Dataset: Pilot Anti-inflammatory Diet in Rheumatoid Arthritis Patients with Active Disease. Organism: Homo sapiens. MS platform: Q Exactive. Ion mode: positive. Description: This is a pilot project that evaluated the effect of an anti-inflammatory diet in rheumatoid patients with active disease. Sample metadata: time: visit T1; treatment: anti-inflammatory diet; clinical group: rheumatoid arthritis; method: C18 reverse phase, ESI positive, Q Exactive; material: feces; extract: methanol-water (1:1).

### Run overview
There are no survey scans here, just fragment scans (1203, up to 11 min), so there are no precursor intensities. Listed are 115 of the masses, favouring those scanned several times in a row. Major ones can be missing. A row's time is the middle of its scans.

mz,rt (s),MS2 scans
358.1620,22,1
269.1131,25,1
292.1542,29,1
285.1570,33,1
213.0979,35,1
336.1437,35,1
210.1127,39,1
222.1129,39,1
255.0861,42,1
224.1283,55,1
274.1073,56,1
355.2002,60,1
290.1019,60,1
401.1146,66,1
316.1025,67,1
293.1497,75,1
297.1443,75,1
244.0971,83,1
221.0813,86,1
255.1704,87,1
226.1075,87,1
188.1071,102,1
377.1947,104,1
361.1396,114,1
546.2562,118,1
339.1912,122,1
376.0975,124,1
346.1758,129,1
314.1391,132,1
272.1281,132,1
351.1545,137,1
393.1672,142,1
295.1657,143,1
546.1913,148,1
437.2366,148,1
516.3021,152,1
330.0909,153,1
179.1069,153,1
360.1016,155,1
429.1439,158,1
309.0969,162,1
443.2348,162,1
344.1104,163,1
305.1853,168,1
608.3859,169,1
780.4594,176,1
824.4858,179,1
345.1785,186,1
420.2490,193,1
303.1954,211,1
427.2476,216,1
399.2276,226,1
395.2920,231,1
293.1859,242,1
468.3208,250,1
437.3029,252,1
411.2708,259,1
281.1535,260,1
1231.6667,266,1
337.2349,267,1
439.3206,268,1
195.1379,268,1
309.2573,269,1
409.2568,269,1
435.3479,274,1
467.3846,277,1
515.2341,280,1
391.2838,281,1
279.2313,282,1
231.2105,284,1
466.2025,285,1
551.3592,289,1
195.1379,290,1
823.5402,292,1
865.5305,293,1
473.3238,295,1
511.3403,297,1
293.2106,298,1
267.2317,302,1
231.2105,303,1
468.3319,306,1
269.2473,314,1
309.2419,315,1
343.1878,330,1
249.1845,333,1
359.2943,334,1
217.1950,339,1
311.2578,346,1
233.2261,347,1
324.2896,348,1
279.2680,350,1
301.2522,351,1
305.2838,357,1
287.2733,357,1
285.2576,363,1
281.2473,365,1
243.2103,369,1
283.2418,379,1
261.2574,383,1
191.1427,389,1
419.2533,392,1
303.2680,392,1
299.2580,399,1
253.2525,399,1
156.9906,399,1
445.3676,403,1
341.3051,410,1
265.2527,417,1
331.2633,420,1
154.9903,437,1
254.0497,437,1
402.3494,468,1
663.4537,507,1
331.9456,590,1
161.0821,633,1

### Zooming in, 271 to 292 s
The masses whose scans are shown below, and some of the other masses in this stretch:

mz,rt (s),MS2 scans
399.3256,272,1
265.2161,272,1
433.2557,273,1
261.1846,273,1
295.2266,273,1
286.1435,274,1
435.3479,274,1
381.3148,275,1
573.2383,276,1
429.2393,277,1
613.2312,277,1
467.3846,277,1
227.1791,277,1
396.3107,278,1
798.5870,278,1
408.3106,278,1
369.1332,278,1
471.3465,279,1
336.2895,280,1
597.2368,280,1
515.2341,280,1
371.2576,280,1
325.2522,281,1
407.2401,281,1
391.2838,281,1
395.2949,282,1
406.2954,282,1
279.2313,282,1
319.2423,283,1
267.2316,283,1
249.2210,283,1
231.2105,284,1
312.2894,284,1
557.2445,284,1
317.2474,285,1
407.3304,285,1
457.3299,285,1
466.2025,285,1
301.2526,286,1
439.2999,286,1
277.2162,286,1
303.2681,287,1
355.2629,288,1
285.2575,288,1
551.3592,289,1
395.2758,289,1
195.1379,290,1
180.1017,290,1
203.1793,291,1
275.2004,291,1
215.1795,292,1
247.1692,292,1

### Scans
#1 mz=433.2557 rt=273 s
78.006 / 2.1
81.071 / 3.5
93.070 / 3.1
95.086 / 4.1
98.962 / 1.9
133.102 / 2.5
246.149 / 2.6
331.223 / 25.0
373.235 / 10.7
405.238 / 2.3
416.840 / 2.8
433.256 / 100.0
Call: Composition C23H38NaO6+; not identified further.

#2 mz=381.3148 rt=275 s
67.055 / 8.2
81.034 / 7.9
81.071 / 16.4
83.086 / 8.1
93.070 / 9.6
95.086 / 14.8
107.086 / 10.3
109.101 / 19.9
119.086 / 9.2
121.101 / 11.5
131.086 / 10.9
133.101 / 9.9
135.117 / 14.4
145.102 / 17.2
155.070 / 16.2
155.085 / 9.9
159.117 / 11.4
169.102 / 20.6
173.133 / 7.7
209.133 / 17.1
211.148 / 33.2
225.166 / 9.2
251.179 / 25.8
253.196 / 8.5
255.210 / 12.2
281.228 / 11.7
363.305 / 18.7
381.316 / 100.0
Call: Composition C27H41O+; not identified further. Confidence 1.00. Class: Steroids and steroid derivatives. Possibly formed in the source.
Annotated peaks:
67.055: C5H7+
81.034: C5H5O+
81.071: C6H9+
83.086: C6H11+
93.070: C7H9+
95.086: C7H11+
107.086: C8H11+
109.101: C8H13+
119.086: C9H11+
121.101: C9H13+
131.086: C10H11+
133.101: C10H13+
135.117: C10H15+
145.102: C11H13+
155.085: C12H11+
159.117: C12H15+
169.102: C13H13+
173.133: C13H17+
209.133: C16H17+
211.148: C16H19+
251.179: C19H23+
253.196: C19H25+
255.210: C19H27+
281.228: C21H29+
363.305: C27H39+ (H2O lost)
381.316: C27H41O+ precursor

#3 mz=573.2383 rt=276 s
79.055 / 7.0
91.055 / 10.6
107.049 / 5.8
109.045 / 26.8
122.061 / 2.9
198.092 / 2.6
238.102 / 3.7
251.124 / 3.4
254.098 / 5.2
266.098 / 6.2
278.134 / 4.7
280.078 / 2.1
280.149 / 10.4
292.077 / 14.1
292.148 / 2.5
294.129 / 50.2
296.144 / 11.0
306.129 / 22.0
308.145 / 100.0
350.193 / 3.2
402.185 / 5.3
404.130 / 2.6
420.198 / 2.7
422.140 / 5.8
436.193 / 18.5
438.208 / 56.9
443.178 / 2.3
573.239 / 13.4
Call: C33H34FN2O6+; most likely C33H33FN2O6 as [M+H]+. No structure assigned. Confidence 0.75.
Annotated peaks:
107.049: C7H7O+
109.045: C7H6F+
278.134: C19H17FN+
280.149: C19H19FN+
296.144: C22H18N+
402.185: C29H24NO+
573.239: C33H34FN2O6+ precursor

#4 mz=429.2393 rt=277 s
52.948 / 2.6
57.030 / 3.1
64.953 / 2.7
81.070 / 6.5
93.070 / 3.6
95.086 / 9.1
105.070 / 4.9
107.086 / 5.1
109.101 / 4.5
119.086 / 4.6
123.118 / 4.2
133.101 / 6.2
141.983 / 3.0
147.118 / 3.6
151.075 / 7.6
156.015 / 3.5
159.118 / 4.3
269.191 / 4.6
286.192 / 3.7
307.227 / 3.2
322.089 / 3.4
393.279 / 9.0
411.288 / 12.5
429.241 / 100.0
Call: Ion formula probably C24H38KO4+. Confidence 0.86. Class: Steroids and steroid derivatives. This ion alone may not settle the call.
Annotated peaks:
81.070: C6H9+
93.070: C7H9+
95.086: C7H11+
105.070: C8H9+
107.086: C8H11+
109.101: C8H13+
119.086: C9H11+
123.118: C9H15+
133.101: C10H13+
147.118: C11H15+
151.075: C9H11O2+
159.118: C12H15+
269.191: C19H25O+
307.227: C19H31O3+
429.241: C24H38KO4+ precursor

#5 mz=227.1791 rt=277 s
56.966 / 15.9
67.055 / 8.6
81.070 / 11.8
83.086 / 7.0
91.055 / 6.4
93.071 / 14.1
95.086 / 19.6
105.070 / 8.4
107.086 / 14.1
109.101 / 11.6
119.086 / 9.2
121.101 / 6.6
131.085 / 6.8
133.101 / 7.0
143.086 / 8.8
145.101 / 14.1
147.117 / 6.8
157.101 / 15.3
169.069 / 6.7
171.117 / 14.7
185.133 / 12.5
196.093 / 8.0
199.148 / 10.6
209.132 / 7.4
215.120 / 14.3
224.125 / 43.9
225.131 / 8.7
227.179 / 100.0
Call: Ion formula probably C17H23+. Confidence 0.65.
Annotated peaks:
67.055: C5H7+
81.070: C6H9+
83.086: C6H11+
91.055: C7H7+
93.071: C7H9+
95.086: C7H11+
105.070: C8H9+
107.086: C8H11+
109.101: C8H13+
119.086: C9H11+
121.101: C9H13+
131.085: C10H11+ (C7H12 lost)
133.101: C10H13+ (C7H10 lost)
143.086: C11H11+ (C6H12 lost)
145.101: C11H13+ (C6H10 lost)
147.117: C11H15+ (C6H8 lost)
157.101: C12H13+ (C5H10 lost)
171.117: C13H15+ (C4H8 lost)
185.133: C14H17+ (C3H6 lost)
199.148: C15H19+ (C2H4 lost)
227.179: C17H23+ precursor

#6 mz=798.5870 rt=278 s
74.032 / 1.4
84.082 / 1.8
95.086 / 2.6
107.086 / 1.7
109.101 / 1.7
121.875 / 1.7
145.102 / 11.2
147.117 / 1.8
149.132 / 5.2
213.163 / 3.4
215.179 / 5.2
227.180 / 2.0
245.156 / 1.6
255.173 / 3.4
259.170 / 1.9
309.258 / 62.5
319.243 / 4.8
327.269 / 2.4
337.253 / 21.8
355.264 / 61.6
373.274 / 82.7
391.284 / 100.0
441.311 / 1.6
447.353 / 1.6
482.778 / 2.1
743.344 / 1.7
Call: Likely 12-Ketolithocholic acid, CC(CCC(=O)O)C1CCC2C3CCC4CC(O)CCC4(C)C3CC(=O)C12C or a close isomer (C24H38O4, [2M+NH4]+). Confidence 0.78. Class: Steroids and steroid derivatives. This ion alone may not settle the call.
Annotated peaks:
145.102: C11H13+
149.132: C11H17+
215.179: C16H23+
309.258: C23H33+
319.243: C24H31+
337.253: C24H33O+
355.264: C24H35O2+
373.274: C24H37O3+
391.284: C24H39O4+

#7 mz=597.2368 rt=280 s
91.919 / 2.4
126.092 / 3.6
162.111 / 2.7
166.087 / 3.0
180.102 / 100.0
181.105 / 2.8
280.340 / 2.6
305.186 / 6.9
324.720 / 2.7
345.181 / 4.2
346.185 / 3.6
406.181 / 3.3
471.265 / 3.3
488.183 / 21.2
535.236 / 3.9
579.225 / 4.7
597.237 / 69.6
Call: Likely para-Hydroxyatorvastatin, CC(C)c1c(C(=O)Nc2ccc(O)cc2)c(-c2ccccc2)c(-c2ccc(F)cc2)n1CCC(O)CC(O)CC(=O)O or a close isomer (C33H35FN2O6, [M+Na]+). Confidence 0.80. Class: Pyrroles. This ion alone may not settle the call.
Annotated peaks:
180.102: C10H14NO2+
488.183: C30H27NNaO4+
597.237: C33H35FN2NaO6+ precursor

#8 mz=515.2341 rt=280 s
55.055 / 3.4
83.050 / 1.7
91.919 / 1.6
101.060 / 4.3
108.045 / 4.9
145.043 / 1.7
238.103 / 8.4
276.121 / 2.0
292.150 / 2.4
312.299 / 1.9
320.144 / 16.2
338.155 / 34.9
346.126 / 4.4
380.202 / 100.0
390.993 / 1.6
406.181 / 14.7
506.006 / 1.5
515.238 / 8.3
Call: C31H32FN2O4+; most likely C31H31FN2O4 as [M+H]+. No structure assigned. Confidence 0.83.
Annotated peaks:
101.060: C5H9O2+
238.103: C16H13FN+
515.238: C31H32FN2O4+ precursor
Chance of each structure for C31H31FN2O4 [M+H]+:
CC(C)c1c(C(=O)Nc2ccc(O)cc2)c(-c2ccccc2)c(-c2ccc(F)cc2)n1CCCCC(=O)O (in silico) 0.16
none of these 0.84

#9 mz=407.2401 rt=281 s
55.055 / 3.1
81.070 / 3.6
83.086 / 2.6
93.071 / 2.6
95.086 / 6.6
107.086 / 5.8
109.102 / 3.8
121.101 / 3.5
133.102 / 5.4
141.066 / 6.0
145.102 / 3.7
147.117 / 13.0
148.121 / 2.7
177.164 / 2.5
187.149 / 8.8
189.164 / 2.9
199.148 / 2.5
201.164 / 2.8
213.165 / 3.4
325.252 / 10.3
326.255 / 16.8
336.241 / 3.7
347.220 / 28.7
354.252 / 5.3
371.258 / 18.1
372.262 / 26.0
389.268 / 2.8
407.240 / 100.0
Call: C21H36NaO6+; most likely C21H36O6 as [M+Na]+. No structure assigned. Confidence 0.82.
Annotated peaks:
55.055: C4H7+
81.070: C6H9+
83.086: C6H11+
93.071: C7H9+
95.086: C7H11+
107.086: C8H11+
109.102: C8H13+
121.101: C9H13+
133.102: C10H13+
145.102: C11H13+
147.117: C11H15+
177.164: C13H21+
187.149: C14H19+
189.164: C14H21+
199.148: C15H19+
201.164: C15H21+
213.165: C16H21+
347.220: C19H32NaO4+ (C2H4O2 lost)
407.240: C21H36NaO6+ precursor

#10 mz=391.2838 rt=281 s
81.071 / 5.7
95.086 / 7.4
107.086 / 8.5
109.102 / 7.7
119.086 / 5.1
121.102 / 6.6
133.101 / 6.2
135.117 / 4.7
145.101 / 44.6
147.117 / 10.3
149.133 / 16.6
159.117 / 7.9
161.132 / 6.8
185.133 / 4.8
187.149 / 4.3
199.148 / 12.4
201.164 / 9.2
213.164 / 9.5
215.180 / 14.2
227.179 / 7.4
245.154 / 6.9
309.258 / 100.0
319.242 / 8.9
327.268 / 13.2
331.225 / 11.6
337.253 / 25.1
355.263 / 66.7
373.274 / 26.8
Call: Comes out with scan 6, and the two masses fit one molecule, C24H38O4, as [2M+NH4]+ there and [M+H]+ here. C24H38O4, seen as [M+H]+. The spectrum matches 12-Ketolithocholic acid, CC(CCC(=O)O)C1CCC2C3CCC4CC(O)CCC4(C)C3CC(=O)C12C (MSI level 2). Isomers are not excluded. Class: Lipids and lipid-like molecules / Steroids and steroid derivatives.
Annotated peaks:
81.071: C6H9+
95.086: C7H11+
107.086: C8H11+
109.102: C8H13+
119.086: C9H11+
121.102: C9H13+
133.101: C10H13+
135.117: C10H15+
145.101: C11H13+
147.117: C11H15+
149.133: C11H17+
159.117: C12H15+
161.132: C12H17+
185.133: C14H17+
187.149: C14H19+
199.148: C15H19+
201.164: C15H21+
213.164: C16H21+
215.180: C16H23+
227.179: C17H23+
245.154: C16H21O2+
309.258: C23H33+
319.242: C24H31+
337.253: C24H33O+ (3 H2O lost)
355.263: C24H35O2+ (2 H2O lost)
373.274: C24H37O3+ (H2O lost)

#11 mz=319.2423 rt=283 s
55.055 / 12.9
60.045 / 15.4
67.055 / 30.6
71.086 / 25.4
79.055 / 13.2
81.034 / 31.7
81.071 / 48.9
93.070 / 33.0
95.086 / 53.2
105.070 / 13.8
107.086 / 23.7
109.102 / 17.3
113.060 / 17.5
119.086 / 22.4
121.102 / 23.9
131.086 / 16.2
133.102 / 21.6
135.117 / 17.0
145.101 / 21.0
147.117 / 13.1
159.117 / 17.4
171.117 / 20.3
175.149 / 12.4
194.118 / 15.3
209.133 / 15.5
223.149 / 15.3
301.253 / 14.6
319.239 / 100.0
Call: Small ions: 171.117 C13H15+, 159.117 C12H15+, 147.117 C11H15+, 145.101 C11H13+, 135.117 C10H15+, 133.102 C10H13+, 131.086 C10H11+, 121.102 C9H13+, 119.086 C9H11+, 113.060 C6H9O2+, 109.102 C8H13+, 107.086 C8H11+, 105.070 C8H9+, 95.086 C7H11+, 93.070 C7H9+, 81.071 C6H9+, 81.034 C5H5O+, 79.055 C6H7+, 71.086 C5H11+, 67.055 C5H7+, 55.055 C4H7+. No formula scored well. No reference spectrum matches.

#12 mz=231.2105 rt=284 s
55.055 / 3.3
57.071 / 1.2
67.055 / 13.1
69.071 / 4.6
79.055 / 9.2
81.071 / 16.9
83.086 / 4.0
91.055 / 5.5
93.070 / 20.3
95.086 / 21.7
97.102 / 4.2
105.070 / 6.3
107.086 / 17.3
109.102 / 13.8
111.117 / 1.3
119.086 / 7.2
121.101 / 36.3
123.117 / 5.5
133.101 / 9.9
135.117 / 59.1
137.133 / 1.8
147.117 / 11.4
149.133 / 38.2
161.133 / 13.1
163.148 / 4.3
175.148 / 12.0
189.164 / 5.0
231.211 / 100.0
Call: Composition C17H27+; not identified further. Confidence 1.00.
Annotated peaks:
55.055: C4H7+
67.055: C5H7+
69.071: C5H9+
79.055: C6H7+
81.071: C6H9+
83.086: C6H11+
91.055: C7H7+
93.070: C7H9+
95.086: C7H11+
97.102: C7H13+
105.070: C8H9+
107.086: C8H11+
109.102: C8H13+
119.086: C9H11+
121.101: C9H13+
123.117: C9H15+
133.101: C10H13+ (C7H14 lost)
135.117: C10H15+ (C7H12 lost)
147.117: C11H15+ (C6H12 lost)
149.133: C11H17+ (C6H10 lost)
161.133: C12H17+ (C5H10 lost)
163.148: C12H19+ (C5H8 lost)
175.148: C13H19+ (C4H8 lost)
189.164: C14H21+ (C3H6 lost)
231.211: C17H27+ precursor

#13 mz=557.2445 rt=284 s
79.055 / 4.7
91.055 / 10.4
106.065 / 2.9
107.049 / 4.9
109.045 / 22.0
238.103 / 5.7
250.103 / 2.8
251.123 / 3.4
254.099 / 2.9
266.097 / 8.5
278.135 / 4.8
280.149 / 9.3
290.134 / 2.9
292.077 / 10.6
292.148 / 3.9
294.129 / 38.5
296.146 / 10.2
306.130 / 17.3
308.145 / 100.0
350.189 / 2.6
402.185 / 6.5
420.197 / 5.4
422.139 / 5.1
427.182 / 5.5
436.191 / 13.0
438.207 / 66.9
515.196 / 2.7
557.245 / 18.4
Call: C33H34FN2O5+; most likely C33H33FN2O5 as [M+H]+. No structure assigned. Confidence 0.85.
Annotated peaks:
107.049: C7H7O+
109.045: C7H6F+
238.103: C16H13FN+
278.135: C19H17FN+
296.146: C19H19FNO+
402.185: C29H24NO+
422.139: C27H20NO4+
557.245: C33H34FN2O5+ precursor
Chance of each structure for C33H33FN2O5 [M+H]+:
CC(C)C1(C(=O)Nc2ccccc2)C(=O)N(CCC2CC(O)CC(=O)O2)C(c2ccc(F)cc2)=C1c1ccccc1 0.16
CC(C)c1c(OC(=O)Nc2ccccc2)c(-c2ccccc2)c(-c2ccc(F)cc2)n1CCC1CC(O)CC(=O)O1 0.05
CC(C)c1c(C(=O)Nc2ccccc2)c(-c2ccccc2O)c(-c2ccc(F)cc2)n1CCC1CC(O)CC(=O)O1 (in silico) 0.03
none of these 0.76

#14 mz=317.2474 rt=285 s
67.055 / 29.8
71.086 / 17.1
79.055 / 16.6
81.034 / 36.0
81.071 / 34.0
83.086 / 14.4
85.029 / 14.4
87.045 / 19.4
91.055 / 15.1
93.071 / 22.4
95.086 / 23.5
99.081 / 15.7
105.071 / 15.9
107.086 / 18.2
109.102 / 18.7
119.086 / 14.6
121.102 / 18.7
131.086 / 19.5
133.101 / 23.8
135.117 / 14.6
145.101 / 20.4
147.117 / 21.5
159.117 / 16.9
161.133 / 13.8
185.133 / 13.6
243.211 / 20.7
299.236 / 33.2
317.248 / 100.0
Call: Composition C21H33O2+; not identified further. Confidence 0.96.
Annotated peaks:
67.055: C5H7+
71.086: C5H11+
79.055: C6H7+
81.034: C5H5O+
81.071: C6H9+
83.086: C6H11+
85.029: C4H5O2+
87.045: C4H7O2+
91.055: C7H7+
93.071: C7H9+
95.086: C7H11+
99.081: C6H11O+
105.071: C8H9+
107.086: C8H11+
109.102: C8H13+
119.086: C9H11+
121.102: C9H13+
131.086: C10H11+
133.101: C10H13+
135.117: C10H15+
145.101: C11H13+
147.117: C11H15+
159.117: C12H15+
161.133: C12H17+
185.133: C14H17+
243.211: C18H27+ (C3H6O2 lost)
317.248: C21H33O2+ precursor

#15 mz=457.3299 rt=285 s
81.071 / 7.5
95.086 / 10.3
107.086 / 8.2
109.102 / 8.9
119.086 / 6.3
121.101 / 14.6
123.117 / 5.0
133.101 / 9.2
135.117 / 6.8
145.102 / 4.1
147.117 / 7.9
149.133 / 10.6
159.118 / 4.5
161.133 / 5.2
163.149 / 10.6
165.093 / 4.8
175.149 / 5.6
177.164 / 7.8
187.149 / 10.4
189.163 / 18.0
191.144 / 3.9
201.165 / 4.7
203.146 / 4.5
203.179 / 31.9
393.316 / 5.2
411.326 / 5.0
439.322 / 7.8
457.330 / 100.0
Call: C29H45O4+; most likely C29H44O4 as [M+H]+. No structure assigned. Confidence 0.84.
Annotated peaks:
81.071: C6H9+
95.086: C7H11+
107.086: C8H11+
109.102: C8H13+
119.086: C9H11+
121.101: C9H13+
123.117: C9H15+
133.101: C10H13+
135.117: C10H15+
145.102: C11H13+
147.117: C11H15+
149.133: C11H17+
159.118: C12H15+
161.133: C12H17+
163.149: C12H19+
175.149: C13H19+
177.164: C13H21+
187.149: C14H19+
189.163: C14H21+
191.144: C13H19O+
201.165: C15H21+
203.179: C15H23+
393.316: C28H41O+ (CH2O2 + H2O lost)
411.326: C28H43O2+ (CH2O2 lost)
439.322: C29H43O3+ (H2O lost)
457.330: C29H45O4+ precursor

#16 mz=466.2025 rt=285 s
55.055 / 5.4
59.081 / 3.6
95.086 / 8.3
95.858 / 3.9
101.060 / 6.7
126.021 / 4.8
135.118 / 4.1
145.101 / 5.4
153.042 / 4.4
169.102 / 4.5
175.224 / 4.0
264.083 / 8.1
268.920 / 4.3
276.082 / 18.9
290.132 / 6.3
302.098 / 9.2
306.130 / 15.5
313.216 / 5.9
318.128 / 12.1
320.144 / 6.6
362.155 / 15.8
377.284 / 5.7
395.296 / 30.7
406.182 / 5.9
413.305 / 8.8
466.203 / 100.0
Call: C27H29FNO5+; most likely C27H28FNO5 as [M+H]+. No structure assigned. Confidence 0.72.
Annotated peaks:
55.055: C4H7+
95.086: C7H11+
101.060: C5H9O2+
145.101: C11H13+
153.042: C7H7NO3+•
264.083: C17H11FNO+
276.082: C18H11FNO+
302.098: C20H13FNO+
306.130: C20H17FNO+
318.128: C24H16N+
320.144: C24H18N+
406.182: C25H25FNO3+ (C2H4O2 lost)
466.203: C27H29FNO5+ precursor
Chance of each structure:
CC(C)c1c2c(c(-c3ccc(F)cc3)n1CCC(O)CC(O)CC(=O)O)-c1ccccc1C2=O as [M+H]+ (in silico) 0.08
CC(C)c1c(C(=O)O)c(-c2ccccc2)c(-c2ccc(F)cc2)n1CCC(O)CC(O)CC(=O)O as [M+H-H2O]+ 0.07
CC(C)c1c(C(=O)O)c(-c2ccccc2)c(-c2ccc(F)cc2)n1CCC1CC(O)CC(=O)O1 as [M+H]+ 0.03
none of these 0.82

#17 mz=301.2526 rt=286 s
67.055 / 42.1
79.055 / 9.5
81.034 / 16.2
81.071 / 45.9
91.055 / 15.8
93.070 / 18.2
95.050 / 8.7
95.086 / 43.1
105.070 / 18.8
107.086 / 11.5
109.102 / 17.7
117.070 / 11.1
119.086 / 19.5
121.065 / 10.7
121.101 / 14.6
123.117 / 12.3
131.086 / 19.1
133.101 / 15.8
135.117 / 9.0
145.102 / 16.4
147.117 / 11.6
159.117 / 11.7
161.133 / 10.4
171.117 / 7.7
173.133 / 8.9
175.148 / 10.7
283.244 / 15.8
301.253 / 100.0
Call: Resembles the [M+H-H2O]+ spectrum of FA 20:4;O (m/z 303.2319); the precursor differs by +CH2 -O. That gives C21H33O+. Treat the relationship as a lead only.
Annotated peaks:
67.055: C5H7+
79.055: C6H7+
81.071: C6H9+
91.055: C7H7+
93.070: C7H9+
95.086: C7H11+
105.070: C8H9+
107.086: C8H11+
109.102: C8H13+
117.070: C9H9+
119.086: C9H11+
121.101: C9H13+
123.117: C9H15+
131.086: C10H11+
133.101: C10H13+
135.117: C10H15+
145.102: C11H13+
147.117: C11H15+
159.117: C12H15+
161.133: C12H17+
171.117: C13H15+
173.133: C13H17+
175.148: C13H19+
283.244: C21H31+ (H2O lost)
301.253: C21H33O+ precursor

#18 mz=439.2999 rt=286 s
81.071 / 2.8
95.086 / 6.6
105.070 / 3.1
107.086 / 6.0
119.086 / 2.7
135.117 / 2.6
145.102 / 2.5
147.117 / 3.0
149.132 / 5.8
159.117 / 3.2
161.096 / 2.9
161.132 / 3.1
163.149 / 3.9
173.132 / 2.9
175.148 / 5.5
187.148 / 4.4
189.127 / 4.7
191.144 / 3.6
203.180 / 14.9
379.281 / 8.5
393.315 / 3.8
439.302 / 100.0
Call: Losses from the precursor: C2H4O2 to 379.281. Small ions: 173.132 C13H17+, 163.149 C12H19+, 161.132 C12H17+, 159.117 C12H15+, 149.132 C11H17+, 147.117 C11H15+, 145.102 C11H13+, 135.117 C10H15+, 119.086 C9H11+, 107.086 C8H11+, 105.070 C8H9+, 95.086 C7H11+, 81.071 C6H9+. Tentative formulas, best first: C20H43N2O8+, score 0.09. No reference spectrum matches.

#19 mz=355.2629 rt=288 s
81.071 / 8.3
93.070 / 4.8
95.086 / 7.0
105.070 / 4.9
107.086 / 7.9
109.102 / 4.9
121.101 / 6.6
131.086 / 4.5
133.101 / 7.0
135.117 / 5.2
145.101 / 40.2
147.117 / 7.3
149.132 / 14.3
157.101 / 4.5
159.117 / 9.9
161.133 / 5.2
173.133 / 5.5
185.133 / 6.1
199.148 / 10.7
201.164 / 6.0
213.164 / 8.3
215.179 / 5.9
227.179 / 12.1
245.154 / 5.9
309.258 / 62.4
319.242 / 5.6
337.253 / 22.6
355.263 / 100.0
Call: Level 2: 12-Ketolithocholic acid | C24H38O4 | [M+H-2H2O]+ | C12CCC3CC(O)CCC3(C)C1CC(=O)C1(C)C(C(C)CCC(=O)O)CCC21 The spectrum does not separate it from CC(C=CC(=O)O)C1CCC2C3CCC4CC(O)CCC4(C)C3CC(O)C12C. Compound class: Lipids and lipid-like molecules > Steroids and steroid derivatives.
Annotated peaks:
95.086: C7H11+
105.070: C8H9+
107.086: C8H11+
109.102: C8H13+
121.101: C9H13+
131.086: C10H11+
133.101: C10H13+
135.117: C10H15+
145.101: C11H13+
147.117: C11H15+
149.132: C11H17+
157.101: C12H13+
159.117: C12H15+
161.133: C12H17+
173.133: C13H17+
185.133: C14H17+
199.148: C15H19+
201.164: C15H21+
213.164: C16H21+
215.179: C16H23+
227.179: C17H23+
245.154: C16H21O2+
309.258: C23H33+ (CH2O2 lost)
319.242: C24H31+ (2 H2O lost)
337.253: C24H33O+ (H2O lost)
355.263: C24H35O2+ precursor

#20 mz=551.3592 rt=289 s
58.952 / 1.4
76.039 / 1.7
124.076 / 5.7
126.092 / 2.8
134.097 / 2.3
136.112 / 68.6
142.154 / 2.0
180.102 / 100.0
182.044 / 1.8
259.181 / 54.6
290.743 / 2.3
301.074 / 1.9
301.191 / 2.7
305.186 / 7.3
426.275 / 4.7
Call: Small ions: 136.112 C9H14N+, 124.076 C7H10NO+. Tentative formulas, best first: C32H47N4O4+, score 0.11. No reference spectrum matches.

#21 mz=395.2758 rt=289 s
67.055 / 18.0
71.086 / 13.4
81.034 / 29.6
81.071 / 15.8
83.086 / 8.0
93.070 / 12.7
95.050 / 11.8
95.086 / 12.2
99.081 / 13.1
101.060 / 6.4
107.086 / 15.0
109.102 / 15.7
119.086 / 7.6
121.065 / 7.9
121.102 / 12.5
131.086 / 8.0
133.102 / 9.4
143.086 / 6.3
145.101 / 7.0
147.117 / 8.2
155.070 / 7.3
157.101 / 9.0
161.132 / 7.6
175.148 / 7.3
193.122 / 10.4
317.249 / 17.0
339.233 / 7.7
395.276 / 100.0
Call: Small ions: 161.132 C12H17+, 157.101 C12H13+, 147.117 C11H15+, 145.101 C11H13+, 143.086 C11H11+, 133.102 C10H13+, 131.086 C10H11+, 121.102 C9H13+, 119.086 C9H11+, 109.102 C8H13+, 107.086 C8H11+, 101.060 C5H9O2+, 99.081 C6H11O+, 95.086 C7H11+, 95.050 C6H7O+, 93.070 C7H9+, 83.086 C6H11+, 81.071 C6H9+, 81.034 C5H5O+, 71.086 C5H11+, 67.055 C5H7+. No formula scored well. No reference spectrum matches.

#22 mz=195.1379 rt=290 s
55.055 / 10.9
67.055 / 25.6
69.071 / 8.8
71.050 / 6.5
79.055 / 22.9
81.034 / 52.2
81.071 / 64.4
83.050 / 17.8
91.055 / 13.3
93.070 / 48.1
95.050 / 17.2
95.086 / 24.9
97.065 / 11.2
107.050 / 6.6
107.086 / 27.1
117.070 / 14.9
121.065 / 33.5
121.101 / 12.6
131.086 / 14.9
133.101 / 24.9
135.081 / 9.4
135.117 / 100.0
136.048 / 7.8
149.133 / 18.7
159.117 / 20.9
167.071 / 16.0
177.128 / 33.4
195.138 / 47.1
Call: Composition C12H19O2+; not identified further. Confidence 1.00.
Annotated peaks:
55.055: C4H7+
67.055: C5H7+
69.071: C5H9+
71.050: C4H7O+
79.055: C6H7+
81.034: C5H5O+
81.071: C6H9+
83.050: C5H7O+
91.055: C7H7+
93.070: C7H9+
95.050: C6H7O+
95.086: C7H11+
97.065: C6H9O+ (C6H10O lost)
107.050: C7H7O+ (C5H12O lost)
107.086: C8H11+ (C4H8O2 lost)
117.070: C9H9+
121.065: C8H9O+ (C4H10O lost)
121.101: C9H13+ (C3H6O2 lost)
131.086: C10H11+
133.101: C10H13+ (C2H6O2 lost)
135.081: C9H11O+ (C3H8O lost)
135.117: C10H15+ (C2H4O2 lost)
149.133: C11H17+ (CH2O2 lost)
159.117: C12H15+ (2 H2O lost)
177.128: C12H17O+ (H2O lost)
195.138: C12H19O2+ precursor

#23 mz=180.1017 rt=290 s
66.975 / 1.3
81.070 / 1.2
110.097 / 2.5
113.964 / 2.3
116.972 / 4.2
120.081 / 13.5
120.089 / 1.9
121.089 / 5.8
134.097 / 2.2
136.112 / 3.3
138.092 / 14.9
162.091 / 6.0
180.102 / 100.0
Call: Composition C10H14NO2+; not identified further. Confidence 0.99.
Annotated peaks:
81.070: C6H9+ (C4H5NO2 lost)
110.097: C7H12N+ (C3H2O2 lost)
120.081: C8H10N+ (C2H4O2 lost)
121.089: C8H11N+•
134.097: C9H12N+ (CH2O2 lost)
136.112: C9H14N+ (CO2 lost)
138.092: C8H12NO+ (C2H2O lost)
162.091: C10H12NO+ (H2O lost)
180.102: C10H14NO2+ precursor

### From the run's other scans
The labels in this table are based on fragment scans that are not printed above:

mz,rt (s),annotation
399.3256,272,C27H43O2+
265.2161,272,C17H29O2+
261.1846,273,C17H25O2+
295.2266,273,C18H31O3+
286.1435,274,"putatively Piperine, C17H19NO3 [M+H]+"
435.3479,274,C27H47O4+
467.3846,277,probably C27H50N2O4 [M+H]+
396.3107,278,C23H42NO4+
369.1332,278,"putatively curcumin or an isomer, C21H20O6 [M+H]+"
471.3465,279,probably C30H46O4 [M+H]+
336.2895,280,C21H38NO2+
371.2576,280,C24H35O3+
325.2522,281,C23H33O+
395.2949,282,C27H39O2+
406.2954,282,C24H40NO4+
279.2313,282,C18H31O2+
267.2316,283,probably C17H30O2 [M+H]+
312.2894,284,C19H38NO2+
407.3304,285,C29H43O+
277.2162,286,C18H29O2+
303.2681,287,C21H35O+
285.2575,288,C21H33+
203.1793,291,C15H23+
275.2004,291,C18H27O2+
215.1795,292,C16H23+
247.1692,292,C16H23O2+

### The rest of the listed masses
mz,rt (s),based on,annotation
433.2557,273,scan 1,probably C23H38NaO6+
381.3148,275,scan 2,C27H41O+
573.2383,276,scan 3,probably C33H33FN2O6 [M+H]+
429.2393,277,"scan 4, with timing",probably [M+K]+ of the molecule that gives 391.2838 (putatively 12-Ketolithocholic acid)
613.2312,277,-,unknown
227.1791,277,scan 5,tentatively C17H23+
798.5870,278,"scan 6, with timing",probably [2M+NH4]+ of the molecule that gives 391.2838 (putatively 12-Ketolithocholic acid)
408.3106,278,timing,probably [M+NH4]+ of the molecule that gives 391.2838 (putatively 12-Ketolithocholic acid)
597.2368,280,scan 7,"likely para-Hydroxyatorvastatin or an isomer, C33H35FN2O6 [M+Na]+"
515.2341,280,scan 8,probably C31H31FN2O4 [M+H]+
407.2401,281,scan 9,probably C21H36O6 [M+Na]+
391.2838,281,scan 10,"putatively 12-Ketolithocholic acid, C24H38O4 [M+H]+"
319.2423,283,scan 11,unknown
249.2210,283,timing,probably [M+H-H2O]+ of the molecule that gives 267.2316 (C17H30O2)
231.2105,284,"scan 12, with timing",probably [M+H-2H2O]+ of the molecule that gives 267.2316 (C17H30O2)
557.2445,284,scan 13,probably C33H33FN2O5 [M+H]+
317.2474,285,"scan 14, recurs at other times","C21H33O2+ (perhaps background, or a peak's tail)"
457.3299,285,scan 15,probably C29H44O4 [M+H]+
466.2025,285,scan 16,probably C27H28FNO5 [M+H]+
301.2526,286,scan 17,C21H33O+
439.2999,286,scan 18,unknown
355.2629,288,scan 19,"putatively 12-Ketolithocholic acid or an isomer, C24H38O4 [M+H-2H2O]+"
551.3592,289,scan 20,unknown
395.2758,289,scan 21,unknown
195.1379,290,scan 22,C12H19O2+
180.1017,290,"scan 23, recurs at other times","C10H14NO2+ (perhaps background, or a peak's tail)"

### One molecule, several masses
- At 281 s, 4 masses probably come from one molecule, putatively 12-Ketolithocholic acid (C24H38O4): 391.2838 [M+H]+, 408.3106 [M+NH4]+, 429.2393 [M+K]+ and 798.5870 [2M+NH4]+.
- At 283 s, 3 masses probably come from one molecule, C17H30O2: 267.2316 [M+H]+, 249.2210 [M+H-H2O]+ and 231.2105 [M+H-2H2O]+.